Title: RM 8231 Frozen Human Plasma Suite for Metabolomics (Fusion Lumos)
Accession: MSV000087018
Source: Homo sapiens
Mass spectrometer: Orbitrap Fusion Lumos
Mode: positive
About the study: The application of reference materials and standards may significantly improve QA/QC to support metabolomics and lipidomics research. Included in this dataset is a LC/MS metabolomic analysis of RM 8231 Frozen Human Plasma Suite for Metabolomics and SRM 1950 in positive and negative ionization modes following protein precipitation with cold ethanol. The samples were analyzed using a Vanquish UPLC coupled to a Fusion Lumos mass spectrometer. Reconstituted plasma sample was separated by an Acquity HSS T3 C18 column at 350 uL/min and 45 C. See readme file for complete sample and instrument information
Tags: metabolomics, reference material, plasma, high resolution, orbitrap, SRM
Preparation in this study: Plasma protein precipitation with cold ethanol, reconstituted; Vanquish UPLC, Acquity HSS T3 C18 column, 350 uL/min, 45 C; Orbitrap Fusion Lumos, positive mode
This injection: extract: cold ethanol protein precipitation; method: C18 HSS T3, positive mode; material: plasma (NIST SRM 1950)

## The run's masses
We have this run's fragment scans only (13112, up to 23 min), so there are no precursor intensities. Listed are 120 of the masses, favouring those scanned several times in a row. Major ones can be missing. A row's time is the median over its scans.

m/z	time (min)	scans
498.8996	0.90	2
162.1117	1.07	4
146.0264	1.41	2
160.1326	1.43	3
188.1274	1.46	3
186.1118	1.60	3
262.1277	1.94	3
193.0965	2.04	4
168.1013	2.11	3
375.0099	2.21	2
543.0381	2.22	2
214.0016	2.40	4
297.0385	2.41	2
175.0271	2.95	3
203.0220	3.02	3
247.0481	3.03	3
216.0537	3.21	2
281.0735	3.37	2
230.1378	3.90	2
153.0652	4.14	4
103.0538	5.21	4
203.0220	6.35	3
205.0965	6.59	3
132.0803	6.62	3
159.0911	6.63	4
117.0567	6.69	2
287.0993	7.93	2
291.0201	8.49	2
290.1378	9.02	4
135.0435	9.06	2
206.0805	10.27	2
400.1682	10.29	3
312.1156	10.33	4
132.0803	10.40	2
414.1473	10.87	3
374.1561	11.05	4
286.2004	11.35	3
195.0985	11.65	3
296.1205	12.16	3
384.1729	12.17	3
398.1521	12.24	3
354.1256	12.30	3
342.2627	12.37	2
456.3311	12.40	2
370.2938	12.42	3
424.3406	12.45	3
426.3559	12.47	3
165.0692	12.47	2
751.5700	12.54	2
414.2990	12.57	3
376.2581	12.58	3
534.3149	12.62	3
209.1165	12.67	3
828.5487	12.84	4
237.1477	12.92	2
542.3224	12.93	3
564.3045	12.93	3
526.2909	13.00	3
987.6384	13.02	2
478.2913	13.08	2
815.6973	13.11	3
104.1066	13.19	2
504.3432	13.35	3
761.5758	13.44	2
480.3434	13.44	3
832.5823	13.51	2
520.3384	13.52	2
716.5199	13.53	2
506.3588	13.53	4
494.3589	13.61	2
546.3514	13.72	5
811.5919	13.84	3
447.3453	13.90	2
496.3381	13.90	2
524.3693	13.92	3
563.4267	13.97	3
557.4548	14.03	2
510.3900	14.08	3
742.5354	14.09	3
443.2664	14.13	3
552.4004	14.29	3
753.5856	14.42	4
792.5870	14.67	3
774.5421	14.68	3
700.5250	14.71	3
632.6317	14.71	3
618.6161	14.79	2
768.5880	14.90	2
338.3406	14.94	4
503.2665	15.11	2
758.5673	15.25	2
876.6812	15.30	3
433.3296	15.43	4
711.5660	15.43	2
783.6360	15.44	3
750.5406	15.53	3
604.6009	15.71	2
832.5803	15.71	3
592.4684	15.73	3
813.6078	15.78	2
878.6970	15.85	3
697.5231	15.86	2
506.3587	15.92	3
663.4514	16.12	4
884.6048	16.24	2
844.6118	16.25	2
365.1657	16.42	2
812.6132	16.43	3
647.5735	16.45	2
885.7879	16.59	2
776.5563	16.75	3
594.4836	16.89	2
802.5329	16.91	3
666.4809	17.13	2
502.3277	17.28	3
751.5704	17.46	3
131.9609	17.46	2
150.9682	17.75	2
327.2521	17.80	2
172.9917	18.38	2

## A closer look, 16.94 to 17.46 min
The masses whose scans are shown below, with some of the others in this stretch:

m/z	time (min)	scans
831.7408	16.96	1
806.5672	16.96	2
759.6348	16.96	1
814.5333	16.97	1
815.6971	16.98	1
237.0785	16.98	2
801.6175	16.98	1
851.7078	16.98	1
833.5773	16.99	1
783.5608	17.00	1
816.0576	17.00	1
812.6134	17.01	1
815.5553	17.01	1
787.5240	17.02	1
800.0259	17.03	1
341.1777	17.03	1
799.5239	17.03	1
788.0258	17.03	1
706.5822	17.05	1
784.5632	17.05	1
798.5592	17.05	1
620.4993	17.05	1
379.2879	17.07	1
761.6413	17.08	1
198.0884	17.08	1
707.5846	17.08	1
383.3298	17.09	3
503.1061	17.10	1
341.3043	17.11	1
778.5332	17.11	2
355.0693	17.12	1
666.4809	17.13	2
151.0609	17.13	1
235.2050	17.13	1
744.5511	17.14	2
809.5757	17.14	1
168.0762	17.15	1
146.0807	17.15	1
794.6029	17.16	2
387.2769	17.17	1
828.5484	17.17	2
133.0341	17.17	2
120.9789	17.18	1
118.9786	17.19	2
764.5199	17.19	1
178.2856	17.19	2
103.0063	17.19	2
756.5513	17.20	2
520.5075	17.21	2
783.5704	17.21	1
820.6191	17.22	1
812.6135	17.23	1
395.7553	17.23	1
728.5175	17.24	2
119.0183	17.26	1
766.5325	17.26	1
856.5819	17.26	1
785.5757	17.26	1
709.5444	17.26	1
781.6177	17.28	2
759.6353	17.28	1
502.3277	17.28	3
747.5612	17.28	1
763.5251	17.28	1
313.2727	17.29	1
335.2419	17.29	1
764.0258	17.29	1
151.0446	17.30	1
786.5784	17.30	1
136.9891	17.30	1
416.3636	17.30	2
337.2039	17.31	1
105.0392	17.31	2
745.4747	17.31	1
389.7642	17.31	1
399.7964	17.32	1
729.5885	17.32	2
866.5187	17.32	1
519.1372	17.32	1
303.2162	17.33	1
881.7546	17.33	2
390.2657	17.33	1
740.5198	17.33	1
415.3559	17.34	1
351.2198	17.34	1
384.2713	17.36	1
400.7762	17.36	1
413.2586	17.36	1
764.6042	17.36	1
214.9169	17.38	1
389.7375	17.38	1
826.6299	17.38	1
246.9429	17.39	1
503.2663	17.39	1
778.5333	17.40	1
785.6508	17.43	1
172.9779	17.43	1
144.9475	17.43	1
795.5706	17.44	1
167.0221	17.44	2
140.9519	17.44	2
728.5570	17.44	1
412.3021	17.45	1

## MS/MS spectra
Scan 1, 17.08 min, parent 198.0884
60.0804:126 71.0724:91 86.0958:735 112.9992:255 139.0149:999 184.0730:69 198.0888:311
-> The ion is C6H17NO4P+.
Annotated peaks:
- 60.0804 = C3H10N+
- 86.0958 = C5H12N+
- 112.9992 = CH6O4P+ (C5H11N lost)
- 139.0149 = C3H8O4P+ (C3H9N lost)
- 184.0730 = C5H15NO4P+ (CH2 lost)
- 198.0888 = precursor

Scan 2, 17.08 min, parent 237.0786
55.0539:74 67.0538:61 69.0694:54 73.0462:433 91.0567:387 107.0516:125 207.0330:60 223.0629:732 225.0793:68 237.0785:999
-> Likely siloxane background ion.

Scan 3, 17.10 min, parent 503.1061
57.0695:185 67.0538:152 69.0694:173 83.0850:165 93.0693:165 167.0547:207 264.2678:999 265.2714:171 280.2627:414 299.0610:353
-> Likely siloxane background ion. A better scan would help confirm this.

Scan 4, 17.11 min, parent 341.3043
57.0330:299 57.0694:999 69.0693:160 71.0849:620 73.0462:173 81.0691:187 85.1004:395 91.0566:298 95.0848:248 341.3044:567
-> Likely the lipid MG 18:0 (C21H42O4, [M+H-H2O]+).
Annotated peaks:
- 57.0330 = C3H5O+
- 57.0694 = C4H9+
- 69.0693 = C5H9+
- 71.0849 = C5H11+
- 81.0691 = C6H9+
- 85.1004 = C6H13+
- 95.0848 = C7H11+
- 341.3044 = precursor

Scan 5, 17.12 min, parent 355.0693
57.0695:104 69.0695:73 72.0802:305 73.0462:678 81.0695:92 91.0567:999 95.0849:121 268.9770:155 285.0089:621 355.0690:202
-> Likely metal adduct ion.

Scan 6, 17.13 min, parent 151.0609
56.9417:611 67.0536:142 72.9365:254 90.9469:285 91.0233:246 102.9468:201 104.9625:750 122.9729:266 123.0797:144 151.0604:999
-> Tentative composition C6H7N4O+. The call may need more than this one scan. Some main peaks are unassigned, so the spectrum may be mixed.

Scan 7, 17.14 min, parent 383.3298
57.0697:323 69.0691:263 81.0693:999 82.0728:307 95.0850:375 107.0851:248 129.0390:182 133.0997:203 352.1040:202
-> Tentative composition C27H43O+.
Annotated peaks:
- 57.0697 = C4H9+
- 69.0691 = C5H9+
- 81.0693 = C6H9+
- 95.0850 = C7H11+
- 107.0851 = C8H11+
- 133.0997 = C10H13+
Possible structures (probability):
- 3,5-cholestadien-7-one, CC(C)CCCC(C)C1CCC2C3C(=O)C=C4C=CCCC4(C)C3CCC12C as [M+H]+ 43%
- CC(C)CCCC(C)C1CCC2C3C(O)C4OC45CC(O)CCC5(C)C3CCC12C as [M+H-2H2O]+ 7%
- CC(C)CCCC(C)C1CCC2C3C(C=O)=C4C=CCCC4(C)C3CCC12C as [M+H]+ 6%
- other 44%

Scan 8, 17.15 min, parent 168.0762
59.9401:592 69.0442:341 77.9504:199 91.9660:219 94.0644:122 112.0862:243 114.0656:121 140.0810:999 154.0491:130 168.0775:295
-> Tentative composition C7H10N3O2+. A better scan would help confirm this.
Annotated peaks:
- 69.0442 = C3H5N2+ (C4H5NO2 lost)
- 94.0644 = C6H8N+ (CH2N2O2 lost)
- 112.0862 = C5H10N3+ (C2O2 lost)
- 114.0656 = C4H8N3O+ (C3H2O lost)
- 140.0810 = C6H10N3O+ (CO lost)
- 168.0775 = precursor

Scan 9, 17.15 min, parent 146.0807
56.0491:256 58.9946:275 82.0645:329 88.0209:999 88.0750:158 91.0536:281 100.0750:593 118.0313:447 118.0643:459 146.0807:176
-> Tentative composition C6H12NO3+. Some main peaks are unassigned, so the spectrum may be mixed.

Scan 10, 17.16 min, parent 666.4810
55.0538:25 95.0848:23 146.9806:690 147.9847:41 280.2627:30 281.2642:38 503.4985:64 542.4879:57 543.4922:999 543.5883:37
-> Tentative composition C36H70NNaO6P+. A better scan would help confirm this.

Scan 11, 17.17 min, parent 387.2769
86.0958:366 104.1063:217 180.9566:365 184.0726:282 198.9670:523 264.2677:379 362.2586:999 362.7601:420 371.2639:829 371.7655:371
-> By mass alone: 104.1063 C5H14NO+, 86.0958 C5H12N+. Commonly read as 104.1063 (choline), though other structures fit.

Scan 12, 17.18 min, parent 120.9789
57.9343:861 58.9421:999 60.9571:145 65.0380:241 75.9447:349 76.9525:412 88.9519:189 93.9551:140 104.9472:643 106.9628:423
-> Likely inorganic or metal-containing ion.

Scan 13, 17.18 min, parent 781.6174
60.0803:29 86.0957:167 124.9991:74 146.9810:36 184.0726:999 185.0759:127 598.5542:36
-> Tentative composition C43H87N2NaO6P+. Class: Sphingolipids. A better scan would help confirm this.
Annotated peaks:
- 86.0957 = C5H12N+

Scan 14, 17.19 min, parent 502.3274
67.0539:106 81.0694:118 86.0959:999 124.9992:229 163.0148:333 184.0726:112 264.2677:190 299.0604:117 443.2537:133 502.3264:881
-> Ion C26H49NO6P+, likely [M+H]+ of C26H48NO6P; structure open. Class: Glycerophospholipids.
Annotated peaks:
- 67.0539 = C5H7+
- 81.0694 = C6H9+
- 86.0959 = C5H12N+
- 124.9992 = C2H6O4P+
- 163.0148 = C5H8O4P+
- 184.0726 = C5H15NO4P+
- 264.2677 = C18H34N+
- 443.2537 = C23H40O6P+ (C3H9N lost)
- 502.3264 = precursor

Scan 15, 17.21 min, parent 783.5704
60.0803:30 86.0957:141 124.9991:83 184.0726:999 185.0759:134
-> Tentative composition C42H82NNaO8P+. The selected precursor is its M+1 isotope peak.

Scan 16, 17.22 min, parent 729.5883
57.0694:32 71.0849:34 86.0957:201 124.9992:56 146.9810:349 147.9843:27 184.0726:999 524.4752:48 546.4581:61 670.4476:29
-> Ion C41H82N2O6P+, likely [M+H]+ of C41H81N2O6P; structure open. Class: Sphingolipids.
Annotated peaks:
- 86.0957 = C5H12N+
- 124.9992 = C2H6O4P+
- 184.0726 = C5H15NO4P+

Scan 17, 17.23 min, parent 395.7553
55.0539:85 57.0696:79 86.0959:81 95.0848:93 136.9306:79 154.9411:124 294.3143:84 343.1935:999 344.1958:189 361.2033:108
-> By mass alone: 95.0848 C7H11+, 86.0959 C5H12N+, 57.0696 C4H9+, 55.0539 C4H7+.

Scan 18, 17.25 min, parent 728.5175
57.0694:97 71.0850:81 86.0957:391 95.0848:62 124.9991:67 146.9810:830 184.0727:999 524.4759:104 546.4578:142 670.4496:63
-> Tentative composition C38H76NNaO8P+. Class: Glycerophospholipids.
Annotated peaks:
- 57.0694 = C4H9+
- 71.0850 = C5H11+
- 86.0957 = C5H12N+
- 95.0848 = C7H11+
- 146.9810 = C2H5NaO4P+

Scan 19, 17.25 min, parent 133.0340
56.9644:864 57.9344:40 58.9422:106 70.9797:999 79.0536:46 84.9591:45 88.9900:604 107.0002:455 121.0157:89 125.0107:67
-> Reads as magnesium adduct ion (MgC3H9O4+). A better scan would help confirm this.

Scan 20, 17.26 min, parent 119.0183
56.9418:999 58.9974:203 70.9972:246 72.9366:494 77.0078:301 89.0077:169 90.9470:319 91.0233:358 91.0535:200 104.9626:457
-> Likely inorganic or metal-containing ion.

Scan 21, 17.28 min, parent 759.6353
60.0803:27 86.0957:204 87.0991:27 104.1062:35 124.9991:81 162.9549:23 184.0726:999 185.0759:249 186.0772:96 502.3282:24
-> Lipid: SM 38:1;O2 (C43H87N2O6P, [M+H]+).
Annotated peaks:
- 86.0957 = C5H12N+
- 124.9991 = C2H6O4P+
- 184.0726 = C5H15NO4P+

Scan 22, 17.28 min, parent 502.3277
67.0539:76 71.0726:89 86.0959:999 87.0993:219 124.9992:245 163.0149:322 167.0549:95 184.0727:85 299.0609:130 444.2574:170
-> Tentative composition C26H49NO6P+.
Annotated peaks:
- 67.0539 = C5H7+
- 86.0959 = C5H12N+
- 124.9992 = C2H6O4P+
- 163.0149 = C5H8O4P+
- 184.0727 = C5H15NO4P+

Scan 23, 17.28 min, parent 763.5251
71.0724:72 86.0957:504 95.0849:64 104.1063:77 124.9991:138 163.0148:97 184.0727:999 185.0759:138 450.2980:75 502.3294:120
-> By mass alone: 104.1063 C5H14NO+, 95.0849 C7H11+, 86.0957 C5H12N+.

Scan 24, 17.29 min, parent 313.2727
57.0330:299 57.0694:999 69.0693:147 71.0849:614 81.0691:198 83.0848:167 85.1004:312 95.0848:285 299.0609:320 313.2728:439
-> Tentatively the lipid MG 16:0 (C19H38O4, [M+H-H2O]+).
Annotated peaks:
- 57.0330 = C3H5O+
- 57.0694 = C4H9+
- 69.0693 = C5H9+
- 71.0849 = C5H11+
- 81.0691 = C6H9+
- 83.0848 = C6H11+
- 85.1004 = C6H13+
- 95.0848 = C7H11+
- 313.2728 = precursor

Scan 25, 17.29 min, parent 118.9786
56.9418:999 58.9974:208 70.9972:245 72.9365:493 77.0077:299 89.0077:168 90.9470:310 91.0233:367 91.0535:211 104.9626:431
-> Reads as iron adduct ion (FeC2H7O2+).

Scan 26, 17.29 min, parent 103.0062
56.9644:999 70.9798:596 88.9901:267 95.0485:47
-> Reads as calcium adduct ion (CaC2H7O2+).

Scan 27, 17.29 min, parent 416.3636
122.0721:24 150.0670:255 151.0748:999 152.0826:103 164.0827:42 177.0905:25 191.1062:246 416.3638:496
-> Formula candidates: C24H51NO2P+, score 0.11. By mass alone: 151.0748 C9H11O2+.

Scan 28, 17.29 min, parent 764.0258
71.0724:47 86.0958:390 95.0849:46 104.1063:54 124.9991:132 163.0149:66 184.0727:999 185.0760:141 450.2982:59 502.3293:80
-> By mass alone: 104.1063 C5H14NO+, 86.0958 C5H12N+.

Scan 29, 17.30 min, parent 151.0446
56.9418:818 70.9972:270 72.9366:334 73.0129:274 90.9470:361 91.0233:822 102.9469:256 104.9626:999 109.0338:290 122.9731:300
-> Mass differences fit C2H2O to 109.0338, C2H4O2 to 91.0233.

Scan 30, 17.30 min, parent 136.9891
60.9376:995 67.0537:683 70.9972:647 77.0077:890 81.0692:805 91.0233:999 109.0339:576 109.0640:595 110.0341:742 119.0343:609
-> No annotation.

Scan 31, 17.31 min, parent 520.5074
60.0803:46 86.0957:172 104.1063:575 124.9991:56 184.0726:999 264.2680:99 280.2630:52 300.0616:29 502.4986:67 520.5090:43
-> By mass alone: 104.1063 C5H14NO+, 86.0957 C5H12N+. Commonly read as 104.1063 (choline), though other structures fit.

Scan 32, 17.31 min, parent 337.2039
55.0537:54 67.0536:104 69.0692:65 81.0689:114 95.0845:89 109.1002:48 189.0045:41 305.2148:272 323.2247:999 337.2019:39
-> By mass alone: 95.0845 C7H11+, 81.0689 C6H9+, 69.0692 C5H9+, 67.0536 C5H7+, 55.0537 C4H7+.

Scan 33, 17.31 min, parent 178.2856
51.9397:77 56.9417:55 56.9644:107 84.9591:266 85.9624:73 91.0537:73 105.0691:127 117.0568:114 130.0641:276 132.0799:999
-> Unassigned.

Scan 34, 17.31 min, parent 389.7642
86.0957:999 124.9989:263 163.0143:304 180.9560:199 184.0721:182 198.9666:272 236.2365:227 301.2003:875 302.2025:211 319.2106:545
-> By mass alone: 86.0957 C5H12N+.

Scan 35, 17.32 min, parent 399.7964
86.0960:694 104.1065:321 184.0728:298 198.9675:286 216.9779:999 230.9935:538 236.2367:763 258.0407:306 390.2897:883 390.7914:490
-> By mass alone: 104.1065 C5H14NO+, 86.0960 C5H12N+. Commonly read as 104.1065 (choline), though other structures fit.

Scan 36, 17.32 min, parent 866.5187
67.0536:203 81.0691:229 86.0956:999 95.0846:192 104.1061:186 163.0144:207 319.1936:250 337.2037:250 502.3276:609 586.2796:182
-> By mass alone: 104.1061 C5H14NO+, 95.0846 C7H11+, 86.0956 C5H12N+, 81.0691 C6H9+, 67.0536 C5H7+. Commonly read as 104.1061 (choline), though other structures fit.

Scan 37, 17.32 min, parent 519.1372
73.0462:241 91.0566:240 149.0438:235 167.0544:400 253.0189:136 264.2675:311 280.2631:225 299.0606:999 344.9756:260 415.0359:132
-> By mass alone: 149.0438 C5H9O5+.

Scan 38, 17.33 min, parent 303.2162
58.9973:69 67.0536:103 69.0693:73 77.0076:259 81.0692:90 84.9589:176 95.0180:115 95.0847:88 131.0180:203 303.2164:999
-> By mass alone: 95.0847 C7H11+, 81.0692 C6H9+, 69.0693 C5H9+, 67.0536 C5H7+.

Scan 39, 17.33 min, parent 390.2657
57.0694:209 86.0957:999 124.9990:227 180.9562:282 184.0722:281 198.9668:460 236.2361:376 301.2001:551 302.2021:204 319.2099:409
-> By mass alone: 86.0957 C5H12N+, 57.0694 C4H9+.

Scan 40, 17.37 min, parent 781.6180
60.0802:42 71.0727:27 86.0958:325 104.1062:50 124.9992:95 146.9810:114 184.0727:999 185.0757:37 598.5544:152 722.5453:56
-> Appears at about the same time as scan 21, and the two masses fit one molecule, C43H87N2O6P, as [M+H]+ there and [M+Na]+ here. The ion is then C43H87N2NaO6P+.
Annotated peaks:
- 60.0802 = C3H10N+
- 86.0958 = C5H12N+
- 104.1062 = C5H14NO+
- 146.9810 = C2H5NaO4P+

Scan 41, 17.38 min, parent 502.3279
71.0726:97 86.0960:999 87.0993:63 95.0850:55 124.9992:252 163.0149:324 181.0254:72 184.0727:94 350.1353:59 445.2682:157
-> Tentative composition C26H49NO6P+. Class: Glycerophospholipids.
Annotated peaks:
- 86.0960 = C5H12N+
- 95.0850 = C7H11+
- 124.9992 = C2H6O4P+
- 163.0149 = C5H8O4P+
- 181.0254 = C5H10O5P+
- 184.0727 = C5H15NO4P+
- 445.2682 = C23H42O6P+ (C3H7N lost)

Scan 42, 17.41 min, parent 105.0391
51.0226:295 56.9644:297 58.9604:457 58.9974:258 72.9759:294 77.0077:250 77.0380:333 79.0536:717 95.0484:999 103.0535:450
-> Mass differences fit C2H4 to 77.0077, C2H6O to 58.9974.

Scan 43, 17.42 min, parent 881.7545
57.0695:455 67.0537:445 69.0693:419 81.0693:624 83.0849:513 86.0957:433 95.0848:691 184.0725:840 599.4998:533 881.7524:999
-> By mass alone: 95.0848 C7H11+, 86.0957 C5H12N+, 83.0849 C6H11+, 81.0693 C6H9+, 69.0693 C5H9+, 67.0537 C5H7+, 57.0695 C4H9+.

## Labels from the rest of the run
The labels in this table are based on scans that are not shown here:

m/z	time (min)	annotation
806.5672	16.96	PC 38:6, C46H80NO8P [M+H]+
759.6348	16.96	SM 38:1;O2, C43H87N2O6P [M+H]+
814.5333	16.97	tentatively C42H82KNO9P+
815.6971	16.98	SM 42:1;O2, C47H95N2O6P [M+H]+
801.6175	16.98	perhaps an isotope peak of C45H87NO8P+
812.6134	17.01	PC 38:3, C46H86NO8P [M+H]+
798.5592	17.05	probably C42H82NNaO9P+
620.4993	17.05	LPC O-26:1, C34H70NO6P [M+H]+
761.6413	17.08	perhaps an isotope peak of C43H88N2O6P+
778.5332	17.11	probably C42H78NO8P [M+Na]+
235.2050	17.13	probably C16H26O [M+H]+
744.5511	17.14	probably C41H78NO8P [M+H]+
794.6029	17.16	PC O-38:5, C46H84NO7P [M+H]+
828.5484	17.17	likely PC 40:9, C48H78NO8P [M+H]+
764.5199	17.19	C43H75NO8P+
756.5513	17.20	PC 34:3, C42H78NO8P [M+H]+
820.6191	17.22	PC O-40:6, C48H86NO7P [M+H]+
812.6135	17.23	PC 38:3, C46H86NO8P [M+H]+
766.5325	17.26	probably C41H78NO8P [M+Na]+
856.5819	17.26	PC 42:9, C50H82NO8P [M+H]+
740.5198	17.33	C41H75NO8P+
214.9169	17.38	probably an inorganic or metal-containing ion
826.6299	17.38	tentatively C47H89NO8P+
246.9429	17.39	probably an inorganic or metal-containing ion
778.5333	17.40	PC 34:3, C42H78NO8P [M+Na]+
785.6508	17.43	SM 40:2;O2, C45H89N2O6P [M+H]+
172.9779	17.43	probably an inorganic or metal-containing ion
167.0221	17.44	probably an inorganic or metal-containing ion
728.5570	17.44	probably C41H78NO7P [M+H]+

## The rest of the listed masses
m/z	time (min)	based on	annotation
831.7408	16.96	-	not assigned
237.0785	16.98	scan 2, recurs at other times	probably a siloxane background ion (perhaps background, or a peak's tail)
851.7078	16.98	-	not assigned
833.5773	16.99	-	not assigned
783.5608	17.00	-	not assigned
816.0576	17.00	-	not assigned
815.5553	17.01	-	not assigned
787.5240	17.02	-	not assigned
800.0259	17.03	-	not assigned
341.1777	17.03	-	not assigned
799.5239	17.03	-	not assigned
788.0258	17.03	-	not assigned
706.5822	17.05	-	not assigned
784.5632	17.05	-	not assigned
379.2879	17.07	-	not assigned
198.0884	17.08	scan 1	C6H17NO4P+
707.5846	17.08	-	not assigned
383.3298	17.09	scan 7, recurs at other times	tentatively C27H43O+ (perhaps background, or a peak's tail)
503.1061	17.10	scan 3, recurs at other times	probably a siloxane background ion (perhaps background, or a peak's tail)
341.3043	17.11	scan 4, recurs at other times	likely MG 18:0, C21H42O4 [M+H-H2O]+ (perhaps background, or a peak's tail)
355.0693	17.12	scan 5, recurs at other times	probably a metal adduct ion (perhaps background, or a peak's tail)
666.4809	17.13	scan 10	tentatively C36H70NNaO6P+
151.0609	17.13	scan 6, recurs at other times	tentatively C6H7N4O+ (the spectrum may be mixed) (perhaps background, or a peak's tail)
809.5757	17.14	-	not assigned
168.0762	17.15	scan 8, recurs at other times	tentatively C7H10N3O2+ (perhaps background, or a peak's tail)
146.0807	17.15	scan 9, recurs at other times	tentatively C6H12NO3+ (the spectrum may be mixed) (perhaps background, or a peak's tail)
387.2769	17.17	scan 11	not assigned
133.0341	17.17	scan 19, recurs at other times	probably a magnesium adduct ion (perhaps background, or a peak's tail)
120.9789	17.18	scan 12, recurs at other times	probably an inorganic or metal-containing ion (perhaps background, or a peak's tail)
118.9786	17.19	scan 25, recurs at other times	probably an iron adduct ion (perhaps background, or a peak's tail)
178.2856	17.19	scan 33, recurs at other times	not assigned (perhaps background, or a peak's tail)
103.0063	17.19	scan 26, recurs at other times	probably a calcium adduct ion (perhaps background, or a peak's tail)
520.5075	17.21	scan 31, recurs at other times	not assigned (perhaps background, or a peak's tail)
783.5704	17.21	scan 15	perhaps an isotope peak of C42H82NNaO8P+
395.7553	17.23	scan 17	not assigned
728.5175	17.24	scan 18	tentatively C38H76NNaO8P+
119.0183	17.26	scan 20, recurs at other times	probably an inorganic or metal-containing ion (perhaps background, or a peak's tail)
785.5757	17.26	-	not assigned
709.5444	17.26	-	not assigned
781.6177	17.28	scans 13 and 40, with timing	probably [M+Na]+ of the molecule that gives 759.6353 (SM 38:1;O2)
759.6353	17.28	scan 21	SM 38:1;O2, C43H87N2O6P [M+H]+
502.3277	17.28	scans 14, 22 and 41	probably C26H48NO6P [M+H]+
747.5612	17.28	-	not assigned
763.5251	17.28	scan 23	not assigned
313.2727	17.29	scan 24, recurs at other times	tentatively MG 16:0, C19H38O4 [M+H-H2O]+ (perhaps background, or a peak's tail)
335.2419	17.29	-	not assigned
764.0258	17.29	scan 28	not assigned
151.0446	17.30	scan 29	not assigned
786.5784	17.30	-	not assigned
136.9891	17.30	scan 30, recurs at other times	not assigned (perhaps background, or a peak's tail)
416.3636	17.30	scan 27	not assigned
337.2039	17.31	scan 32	not assigned
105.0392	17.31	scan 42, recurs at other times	not assigned (perhaps background, or a peak's tail)
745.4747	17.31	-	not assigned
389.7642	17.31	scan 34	not assigned
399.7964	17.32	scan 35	not assigned
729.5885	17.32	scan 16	probably C41H81N2O6P [M+H]+
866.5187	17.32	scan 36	not assigned
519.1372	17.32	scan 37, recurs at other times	not assigned (perhaps background, or a peak's tail)
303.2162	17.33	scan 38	not assigned
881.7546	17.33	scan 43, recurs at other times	not assigned (perhaps background, or a peak's tail)
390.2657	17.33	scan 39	not assigned
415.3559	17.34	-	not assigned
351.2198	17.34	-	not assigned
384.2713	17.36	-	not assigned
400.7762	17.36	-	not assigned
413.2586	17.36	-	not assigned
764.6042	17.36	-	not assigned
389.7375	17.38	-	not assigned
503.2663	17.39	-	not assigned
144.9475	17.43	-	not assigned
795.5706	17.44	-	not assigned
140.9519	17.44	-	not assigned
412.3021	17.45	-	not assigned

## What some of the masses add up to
- At 17.28 min, 2 masses probably come from one molecule, SM 38:1;O2 (C43H87N2O6P): 759.6353 [M+H]+ and 781.6177 [M+Na]+.